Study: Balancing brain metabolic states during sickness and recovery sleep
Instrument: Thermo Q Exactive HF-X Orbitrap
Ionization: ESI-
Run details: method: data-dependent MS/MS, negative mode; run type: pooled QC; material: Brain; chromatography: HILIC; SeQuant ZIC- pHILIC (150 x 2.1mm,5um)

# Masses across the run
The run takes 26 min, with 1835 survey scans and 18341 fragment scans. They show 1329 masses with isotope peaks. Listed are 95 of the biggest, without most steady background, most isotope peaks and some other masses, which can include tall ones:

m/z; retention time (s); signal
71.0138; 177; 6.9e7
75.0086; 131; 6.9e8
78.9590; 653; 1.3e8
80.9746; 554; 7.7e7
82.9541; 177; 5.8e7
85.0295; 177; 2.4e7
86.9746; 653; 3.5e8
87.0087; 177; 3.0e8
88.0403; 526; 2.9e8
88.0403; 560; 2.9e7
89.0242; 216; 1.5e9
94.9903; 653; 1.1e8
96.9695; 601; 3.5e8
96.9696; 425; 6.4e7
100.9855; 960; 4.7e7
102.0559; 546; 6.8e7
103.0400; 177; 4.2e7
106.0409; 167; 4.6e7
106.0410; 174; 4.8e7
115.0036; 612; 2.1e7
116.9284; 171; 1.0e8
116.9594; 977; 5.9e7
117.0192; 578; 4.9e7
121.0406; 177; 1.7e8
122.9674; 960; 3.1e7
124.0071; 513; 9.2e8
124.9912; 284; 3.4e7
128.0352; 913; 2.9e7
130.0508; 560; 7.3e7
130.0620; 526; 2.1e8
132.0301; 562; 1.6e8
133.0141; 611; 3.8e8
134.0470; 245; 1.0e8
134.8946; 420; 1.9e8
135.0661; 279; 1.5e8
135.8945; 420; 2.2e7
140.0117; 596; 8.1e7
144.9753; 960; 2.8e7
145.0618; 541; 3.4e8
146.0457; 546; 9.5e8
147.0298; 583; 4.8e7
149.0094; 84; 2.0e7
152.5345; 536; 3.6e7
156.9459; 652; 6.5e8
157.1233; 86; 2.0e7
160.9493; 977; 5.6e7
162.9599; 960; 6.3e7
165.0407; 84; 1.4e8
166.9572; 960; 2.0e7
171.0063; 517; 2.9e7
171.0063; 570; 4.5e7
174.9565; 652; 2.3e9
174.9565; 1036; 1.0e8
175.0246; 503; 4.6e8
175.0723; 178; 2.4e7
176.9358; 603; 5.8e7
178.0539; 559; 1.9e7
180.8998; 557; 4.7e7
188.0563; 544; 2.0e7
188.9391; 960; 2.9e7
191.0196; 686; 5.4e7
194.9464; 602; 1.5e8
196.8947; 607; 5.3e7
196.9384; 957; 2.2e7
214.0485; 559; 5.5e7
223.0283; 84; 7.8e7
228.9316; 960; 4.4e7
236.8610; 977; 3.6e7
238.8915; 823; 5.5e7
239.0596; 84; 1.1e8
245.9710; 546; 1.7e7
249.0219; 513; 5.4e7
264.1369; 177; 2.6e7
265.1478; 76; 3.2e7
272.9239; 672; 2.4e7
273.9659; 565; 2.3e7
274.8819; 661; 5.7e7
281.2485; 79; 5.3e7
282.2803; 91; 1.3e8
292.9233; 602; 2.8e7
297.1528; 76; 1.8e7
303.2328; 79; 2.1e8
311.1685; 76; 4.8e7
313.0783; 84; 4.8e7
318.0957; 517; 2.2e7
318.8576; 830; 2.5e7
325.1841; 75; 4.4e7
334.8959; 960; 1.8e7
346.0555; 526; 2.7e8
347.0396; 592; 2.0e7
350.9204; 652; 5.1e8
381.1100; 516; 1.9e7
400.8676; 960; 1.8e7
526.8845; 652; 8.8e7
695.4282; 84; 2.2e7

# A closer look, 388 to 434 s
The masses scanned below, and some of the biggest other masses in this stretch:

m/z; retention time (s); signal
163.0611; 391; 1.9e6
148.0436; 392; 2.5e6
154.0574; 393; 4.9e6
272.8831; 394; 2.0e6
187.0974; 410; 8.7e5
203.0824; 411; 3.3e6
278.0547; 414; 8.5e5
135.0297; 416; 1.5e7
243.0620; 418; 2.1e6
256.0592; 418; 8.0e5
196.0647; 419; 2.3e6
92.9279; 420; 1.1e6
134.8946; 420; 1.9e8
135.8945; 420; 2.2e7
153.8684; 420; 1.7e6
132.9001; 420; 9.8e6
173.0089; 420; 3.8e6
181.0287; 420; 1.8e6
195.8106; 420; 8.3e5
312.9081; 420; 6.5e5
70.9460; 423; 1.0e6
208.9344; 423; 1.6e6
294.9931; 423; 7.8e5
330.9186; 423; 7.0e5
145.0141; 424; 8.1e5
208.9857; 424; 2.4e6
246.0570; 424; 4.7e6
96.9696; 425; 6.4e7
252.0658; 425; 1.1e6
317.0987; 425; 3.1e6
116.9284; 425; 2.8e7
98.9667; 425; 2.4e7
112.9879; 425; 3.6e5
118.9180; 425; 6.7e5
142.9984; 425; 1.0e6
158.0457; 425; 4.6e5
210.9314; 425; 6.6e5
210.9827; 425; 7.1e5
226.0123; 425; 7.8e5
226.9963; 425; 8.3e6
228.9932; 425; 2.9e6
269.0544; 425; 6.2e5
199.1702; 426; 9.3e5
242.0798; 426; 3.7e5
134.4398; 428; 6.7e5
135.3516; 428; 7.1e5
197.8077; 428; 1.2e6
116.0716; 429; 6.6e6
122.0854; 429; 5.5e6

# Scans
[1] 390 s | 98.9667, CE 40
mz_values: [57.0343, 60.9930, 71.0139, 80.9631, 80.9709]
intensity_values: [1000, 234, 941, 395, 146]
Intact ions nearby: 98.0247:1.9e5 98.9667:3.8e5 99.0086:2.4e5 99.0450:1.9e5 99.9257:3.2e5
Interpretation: No annotation. The spectrum may be mixed.

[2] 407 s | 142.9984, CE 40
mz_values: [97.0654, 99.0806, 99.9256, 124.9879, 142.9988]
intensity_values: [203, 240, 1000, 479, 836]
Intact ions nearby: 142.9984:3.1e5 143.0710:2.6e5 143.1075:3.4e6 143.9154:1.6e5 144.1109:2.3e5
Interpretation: Best ion formula, uncertain: C5H3O5-. The spectrum may be mixed.

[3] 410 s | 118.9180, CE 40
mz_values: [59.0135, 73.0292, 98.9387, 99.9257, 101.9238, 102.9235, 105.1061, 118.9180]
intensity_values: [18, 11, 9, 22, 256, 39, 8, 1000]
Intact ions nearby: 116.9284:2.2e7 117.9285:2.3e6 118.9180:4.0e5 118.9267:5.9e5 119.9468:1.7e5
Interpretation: Reads as inorganic or metal-containing ion. The spectrum may be mixed.

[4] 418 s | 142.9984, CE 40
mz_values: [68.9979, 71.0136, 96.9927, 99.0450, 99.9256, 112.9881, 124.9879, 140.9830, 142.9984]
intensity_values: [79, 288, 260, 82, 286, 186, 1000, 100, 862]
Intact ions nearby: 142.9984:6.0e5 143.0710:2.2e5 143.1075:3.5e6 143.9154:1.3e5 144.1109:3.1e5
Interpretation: The ion is C5H3O5-.
Annotated peaks:
  142.9984 precursor
  112.9881 C4HO4- loss of CH2O
  96.9927 C4HO3- loss of CH2O2
  71.0136 C3H3O2- loss of C2O3
  68.9979 C3HO2- loss of C2H2O3

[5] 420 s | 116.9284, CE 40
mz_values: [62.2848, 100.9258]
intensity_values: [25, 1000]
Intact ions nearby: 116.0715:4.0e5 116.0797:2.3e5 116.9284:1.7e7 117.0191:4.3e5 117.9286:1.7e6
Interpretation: Reads as inorganic or metal-containing ion.

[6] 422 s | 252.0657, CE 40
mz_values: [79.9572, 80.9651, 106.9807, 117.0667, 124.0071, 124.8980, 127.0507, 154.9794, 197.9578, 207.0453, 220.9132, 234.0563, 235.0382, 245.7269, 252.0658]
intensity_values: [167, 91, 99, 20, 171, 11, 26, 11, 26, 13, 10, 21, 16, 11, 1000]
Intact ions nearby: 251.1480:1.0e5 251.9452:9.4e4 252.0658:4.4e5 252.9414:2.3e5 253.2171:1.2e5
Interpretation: Losses from the precursor: H2O to 234.0563. Tentative formulas, best first: C7H14N3O5S- 0.57. If right, neutral C7H15N3O5S, [M-H]-. If C7H14N3O5S-: fragments: 235.0382 C7H11N2O5S-, 127.0507 C5H7N2O2-, 124.0071 C2H6NO3S-, 117.0667 C4H9N2O2-, 106.9807 C2H3O3S-, 80.9651 HO3S-.

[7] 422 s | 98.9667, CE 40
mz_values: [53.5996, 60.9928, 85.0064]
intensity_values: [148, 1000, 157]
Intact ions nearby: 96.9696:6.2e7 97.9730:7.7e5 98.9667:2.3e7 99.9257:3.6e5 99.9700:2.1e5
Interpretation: CH2ClO3-; most likely CH3ClO3 as [M-H]-. No structure assigned. What was isolated is the M+2 isotope of that ion.

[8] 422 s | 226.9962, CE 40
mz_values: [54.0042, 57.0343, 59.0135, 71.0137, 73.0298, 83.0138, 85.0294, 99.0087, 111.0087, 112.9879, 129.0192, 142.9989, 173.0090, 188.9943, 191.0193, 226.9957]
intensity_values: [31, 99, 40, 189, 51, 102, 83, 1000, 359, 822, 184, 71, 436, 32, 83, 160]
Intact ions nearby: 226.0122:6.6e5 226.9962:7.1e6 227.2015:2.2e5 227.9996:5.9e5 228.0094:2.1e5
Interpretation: C6H8ClO7-; most likely C6H9ClO7 as [M-H]-. No structure assigned.
Chance of each structure:
  O=C1OC(C(O)CO)C2(O)OC12O as [M+Cl]-, p=8%
  5-[(1S)-1,2-dihydroxyethyl]-4-hydroperoxyoxolane-2,3-dione, O=C1OC(C(O)CO)C(OO)C1=O as [M+Cl]-, p=7%
  5-[(1S)-1,2-dihydroxyethyl]-3,3-dihydroxyoxolane-2,4-dione, O=C1OC(C(O)CO)C(=O)C1(O)O as [M+Cl]-, p=6%
  O=C(O)C(O)C(O)C(Cl)C(O)C(=O)O as [M-H]- (in silico), p=4%
  none of these, p=75%
Annotated peaks:
  226.9957 precursor
  191.0193 C6H7O7- loss of HCl
  173.0090 C6H5O6-
  142.9989 C5H3O5-
  129.0192 C5H5O4- loss of CH3ClO3
  112.9879 C4HO4-
  111.0087 C5H3O3-
  99.0087 C4H3O3- loss of C2H5ClO4
  85.0294 C4H5O2- loss of C2H3ClO5
  83.0138 C4H3O2- loss of C2H5ClO5
  73.0298 C3H5O2- loss of C3H3ClO5
  71.0137 C3H3O2- loss of C3H5ClO5
  59.0135 C2H3O2- loss of C4H5ClO5
  57.0343 C3H5O- loss of C3H3ClO6

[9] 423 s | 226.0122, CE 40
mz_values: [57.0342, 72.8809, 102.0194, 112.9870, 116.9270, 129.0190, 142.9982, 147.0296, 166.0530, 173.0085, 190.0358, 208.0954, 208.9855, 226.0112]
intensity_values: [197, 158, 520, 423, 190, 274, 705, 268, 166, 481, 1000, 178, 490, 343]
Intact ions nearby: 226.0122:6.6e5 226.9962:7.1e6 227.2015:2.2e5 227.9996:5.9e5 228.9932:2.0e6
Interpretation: Best ion formula, uncertain: C6H9ClNO6-. This scan alone may not settle the call.
Annotated peaks:
  226.0112 precursor
  208.9855 C6H6ClO6- loss of NH3
  190.0358 C6H8NO6- loss of HCl
  147.0296 C5H7O5- loss of CH2ClNO
  142.9982 C5H3O5-
  129.0190 C5H5O4- loss of CH4ClNO2
  112.9870 C4HO4-
  102.0194 C3H4NO3- loss of C3H5ClO3
  57.0342 C3H5O- loss of C3H4ClNO5

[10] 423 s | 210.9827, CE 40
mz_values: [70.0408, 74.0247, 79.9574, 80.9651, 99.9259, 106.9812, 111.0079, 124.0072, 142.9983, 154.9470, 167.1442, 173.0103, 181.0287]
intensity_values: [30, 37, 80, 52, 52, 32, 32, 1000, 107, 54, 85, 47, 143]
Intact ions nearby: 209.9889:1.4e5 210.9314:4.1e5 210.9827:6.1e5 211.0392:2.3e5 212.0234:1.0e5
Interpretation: Reads as inorganic or metal-containing ion. This scan alone may not settle the call. The spectrum may be mixed.

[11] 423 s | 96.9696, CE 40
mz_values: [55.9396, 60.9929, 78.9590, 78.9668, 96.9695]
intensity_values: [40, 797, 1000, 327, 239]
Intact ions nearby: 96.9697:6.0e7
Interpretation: CH2ClO3-; most likely CH3ClO3 as [M-H]-. No structure assigned.
Chance of each structure:
  chloromethanetriol, OC(O)(O)Cl as [M-H]-, p=26%
  Carbonic acid, O=C(O)O as [M+Cl]-, p=10%
  none of these, p=64%
Annotated peaks:
  96.9695 precursor
  78.9590 CClO2- loss of H2O
  60.9929 CHO3- loss of HCl

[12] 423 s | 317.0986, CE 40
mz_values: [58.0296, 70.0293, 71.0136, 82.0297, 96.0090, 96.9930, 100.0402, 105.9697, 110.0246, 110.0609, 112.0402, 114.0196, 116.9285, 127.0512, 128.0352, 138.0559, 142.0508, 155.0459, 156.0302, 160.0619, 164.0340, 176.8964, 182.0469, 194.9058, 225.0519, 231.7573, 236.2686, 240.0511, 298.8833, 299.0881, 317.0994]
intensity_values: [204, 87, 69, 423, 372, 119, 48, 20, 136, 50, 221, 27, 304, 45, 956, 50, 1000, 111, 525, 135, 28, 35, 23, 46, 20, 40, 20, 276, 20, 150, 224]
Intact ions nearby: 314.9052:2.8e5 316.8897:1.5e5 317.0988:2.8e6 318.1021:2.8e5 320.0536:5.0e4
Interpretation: C12H17N2O8-; most likely C12H18N2O8 as [M-H]-. No structure assigned.
Annotated peaks:
  317.0994 precursor
  299.0881 C12H15N2O7- loss of H2O
  240.0511 C10H10NO6- loss of C2H7NO2
  160.0619 C6H10NO4- loss of C6H7NO4
  156.0302 C6H6NO4- loss of C6H11NO4
  155.0459 C6H7N2O3- loss of C6H10O5
  142.0508 C6H8NO3- loss of C6H9NO5
  138.0559 C7H8NO2- loss of C5H9NO6
  128.0352 C5H6NO3- loss of C7H11NO5
  127.0512 C5H7N2O2- loss of C7H10O6
  112.0402 C5H6NO2-
  110.0609 C6H8NO-
  110.0246 C5H4NO2-
  100.0402 C4H6NO2-
  96.9930 C4HO3-
  96.0090 C4H2NO2-
  82.0297 C4H4NO-
  71.0136 C3H3O2-
  70.0293 C3H4NO-
  58.0296 C2H4NO-

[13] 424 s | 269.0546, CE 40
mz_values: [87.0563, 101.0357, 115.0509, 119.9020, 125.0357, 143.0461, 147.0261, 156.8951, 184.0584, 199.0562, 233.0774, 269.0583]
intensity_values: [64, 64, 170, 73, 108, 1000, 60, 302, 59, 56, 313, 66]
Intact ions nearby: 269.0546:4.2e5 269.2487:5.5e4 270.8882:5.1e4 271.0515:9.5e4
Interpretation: C8H14ClN2O6-; most likely C8H14N2O6 as [M+Cl]-. No structure assigned.
Chance of each structure for C8H14N2O6 [M+Cl]-:
  O=CNCC(=O)NC1OC(CO)C(O)C1O, p=25%
  O=CNCC(=O)NC1OCC(O)C(O)C1O (in silico), p=10%
  NC(=O)CN(C=O)C1OC(CO)C(O)C1O, p=6%
  none of these, p=59%
Annotated peaks:
  233.0774 C8H13N2O6- loss of HCl
  143.0461 C5H7N2O3- loss of C3H7ClO3
  125.0357 C5H5N2O2-
  115.0509 C4H7N2O2- loss of C4H7ClO4
  101.0357 C3H5N2O2- loss of C5H9ClO4
  87.0563 C3H7N2O- loss of C5H7ClO5

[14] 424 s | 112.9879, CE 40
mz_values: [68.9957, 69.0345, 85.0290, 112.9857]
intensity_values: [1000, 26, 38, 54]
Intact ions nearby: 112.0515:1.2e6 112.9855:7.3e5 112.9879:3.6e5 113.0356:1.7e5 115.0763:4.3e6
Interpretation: Elutes with scan 8, whose fragments include this mass, so it may be a piece formed before the scan. From this scan alone: The ion is C4HO4-. This scan alone may not settle the call. The spectrum may be mixed.

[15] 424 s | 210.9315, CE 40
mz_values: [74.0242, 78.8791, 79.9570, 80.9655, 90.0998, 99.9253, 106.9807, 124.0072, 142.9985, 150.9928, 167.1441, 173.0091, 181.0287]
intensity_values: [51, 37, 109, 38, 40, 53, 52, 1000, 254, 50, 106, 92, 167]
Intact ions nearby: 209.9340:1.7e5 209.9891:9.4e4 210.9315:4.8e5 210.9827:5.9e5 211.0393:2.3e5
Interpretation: No confident match or formula. The spectrum may be mixed.

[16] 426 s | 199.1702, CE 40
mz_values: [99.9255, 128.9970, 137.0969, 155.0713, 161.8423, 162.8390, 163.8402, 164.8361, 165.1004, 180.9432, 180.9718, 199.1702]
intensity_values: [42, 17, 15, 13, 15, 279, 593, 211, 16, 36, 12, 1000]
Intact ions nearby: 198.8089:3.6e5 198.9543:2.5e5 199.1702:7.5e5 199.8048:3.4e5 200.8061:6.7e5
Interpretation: Best ion formula, uncertain: C12H23O2-.

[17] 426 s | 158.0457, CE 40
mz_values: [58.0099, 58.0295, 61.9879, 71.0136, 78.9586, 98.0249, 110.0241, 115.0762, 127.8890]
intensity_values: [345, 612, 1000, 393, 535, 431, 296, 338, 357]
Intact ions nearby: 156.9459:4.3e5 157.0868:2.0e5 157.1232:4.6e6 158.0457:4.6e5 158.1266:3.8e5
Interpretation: The ion is C6H8NO4-.
Annotated peaks:
  110.0241 C5H4NO2- loss of CH4O2
  98.0249 C4H4NO2- loss of C2H4O2
  71.0136 C3H3O2- loss of C3H5NO2
  58.0295 C2H4NO- loss of C4H4O3

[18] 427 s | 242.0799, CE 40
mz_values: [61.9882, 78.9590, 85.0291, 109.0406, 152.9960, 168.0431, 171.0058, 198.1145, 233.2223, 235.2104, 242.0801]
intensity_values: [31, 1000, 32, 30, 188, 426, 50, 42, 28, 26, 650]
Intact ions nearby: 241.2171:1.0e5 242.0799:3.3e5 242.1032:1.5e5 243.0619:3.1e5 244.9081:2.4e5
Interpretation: The ion is C7H17NO6P-.
Annotated peaks:
  242.0801 precursor
  171.0058 C3H8O6P- loss of C4H9N
  168.0431 C4H11NO4P- loss of C3H6O2
  152.9960 C3H6O5P- loss of C4H11NO
  78.9590 O3P- loss of C7H17NO3

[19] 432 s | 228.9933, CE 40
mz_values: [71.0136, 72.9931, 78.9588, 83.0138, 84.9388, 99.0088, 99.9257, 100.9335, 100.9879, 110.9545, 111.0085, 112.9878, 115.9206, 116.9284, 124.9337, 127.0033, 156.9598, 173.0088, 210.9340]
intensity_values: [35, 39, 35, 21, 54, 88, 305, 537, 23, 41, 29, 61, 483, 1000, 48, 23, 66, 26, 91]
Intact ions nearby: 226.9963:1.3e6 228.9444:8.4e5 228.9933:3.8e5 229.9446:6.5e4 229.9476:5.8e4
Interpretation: Reads as inorganic or metal-containing ion. The spectrum may be mixed.

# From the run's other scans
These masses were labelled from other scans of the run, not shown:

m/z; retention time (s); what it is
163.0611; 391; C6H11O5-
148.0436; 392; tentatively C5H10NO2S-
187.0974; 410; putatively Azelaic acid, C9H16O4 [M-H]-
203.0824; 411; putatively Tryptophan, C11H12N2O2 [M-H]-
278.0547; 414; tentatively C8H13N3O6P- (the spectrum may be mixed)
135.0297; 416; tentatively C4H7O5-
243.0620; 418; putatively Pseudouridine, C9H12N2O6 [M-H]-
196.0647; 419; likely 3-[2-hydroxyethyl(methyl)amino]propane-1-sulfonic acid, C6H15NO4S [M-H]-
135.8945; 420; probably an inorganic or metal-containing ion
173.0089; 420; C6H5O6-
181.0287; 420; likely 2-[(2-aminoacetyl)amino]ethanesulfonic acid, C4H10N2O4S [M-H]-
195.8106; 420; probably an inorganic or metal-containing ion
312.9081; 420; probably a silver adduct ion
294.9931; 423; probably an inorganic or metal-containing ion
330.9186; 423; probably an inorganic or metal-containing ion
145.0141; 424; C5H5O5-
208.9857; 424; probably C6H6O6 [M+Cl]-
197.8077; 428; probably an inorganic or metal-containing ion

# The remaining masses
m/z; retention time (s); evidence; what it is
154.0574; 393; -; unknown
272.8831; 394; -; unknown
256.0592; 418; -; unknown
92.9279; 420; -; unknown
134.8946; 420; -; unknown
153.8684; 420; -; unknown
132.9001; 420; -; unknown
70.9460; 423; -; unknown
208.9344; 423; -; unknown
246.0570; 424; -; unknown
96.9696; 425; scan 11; probably CH3ClO3 [M-H]-
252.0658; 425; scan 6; unknown
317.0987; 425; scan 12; probably C12H18N2O8 [M-H]-
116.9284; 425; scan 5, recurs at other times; probably an inorganic or metal-containing ion (perhaps background, or a peak's tail)
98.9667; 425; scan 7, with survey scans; probably an isotope peak of 96.9696
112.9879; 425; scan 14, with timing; C4HO4-, probably an in-source fragment of the molecule that gives 226.9963 (C6H9ClO7)
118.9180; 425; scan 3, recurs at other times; probably an inorganic or metal-containing ion (perhaps background, or a peak's tail)
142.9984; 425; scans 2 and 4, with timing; C5H3O5-, probably an in-source fragment of the molecule that gives 226.0123 (tentatively C6H9ClNO6-)
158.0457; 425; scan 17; C6H8NO4-
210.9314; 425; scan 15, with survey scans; probably an isotope peak of 208.9344
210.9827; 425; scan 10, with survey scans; probably an isotope peak of 208.9857
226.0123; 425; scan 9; tentatively C6H9ClNO6-
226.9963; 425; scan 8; probably C6H9ClO7 [M-H]-
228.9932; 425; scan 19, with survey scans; probably an isotope peak of 226.9963
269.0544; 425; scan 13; probably C8H14N2O6 [M+Cl]-
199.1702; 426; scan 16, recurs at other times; tentatively C12H23O2- (perhaps background, or a peak's tail)
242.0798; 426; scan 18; C7H17NO6P-
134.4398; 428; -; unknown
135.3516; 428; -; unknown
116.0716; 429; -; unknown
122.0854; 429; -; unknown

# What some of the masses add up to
- At 425 s, 2 masses probably come from one molecule, C6H9ClO7: 226.9963 [M-H]- and 112.9879 fragment.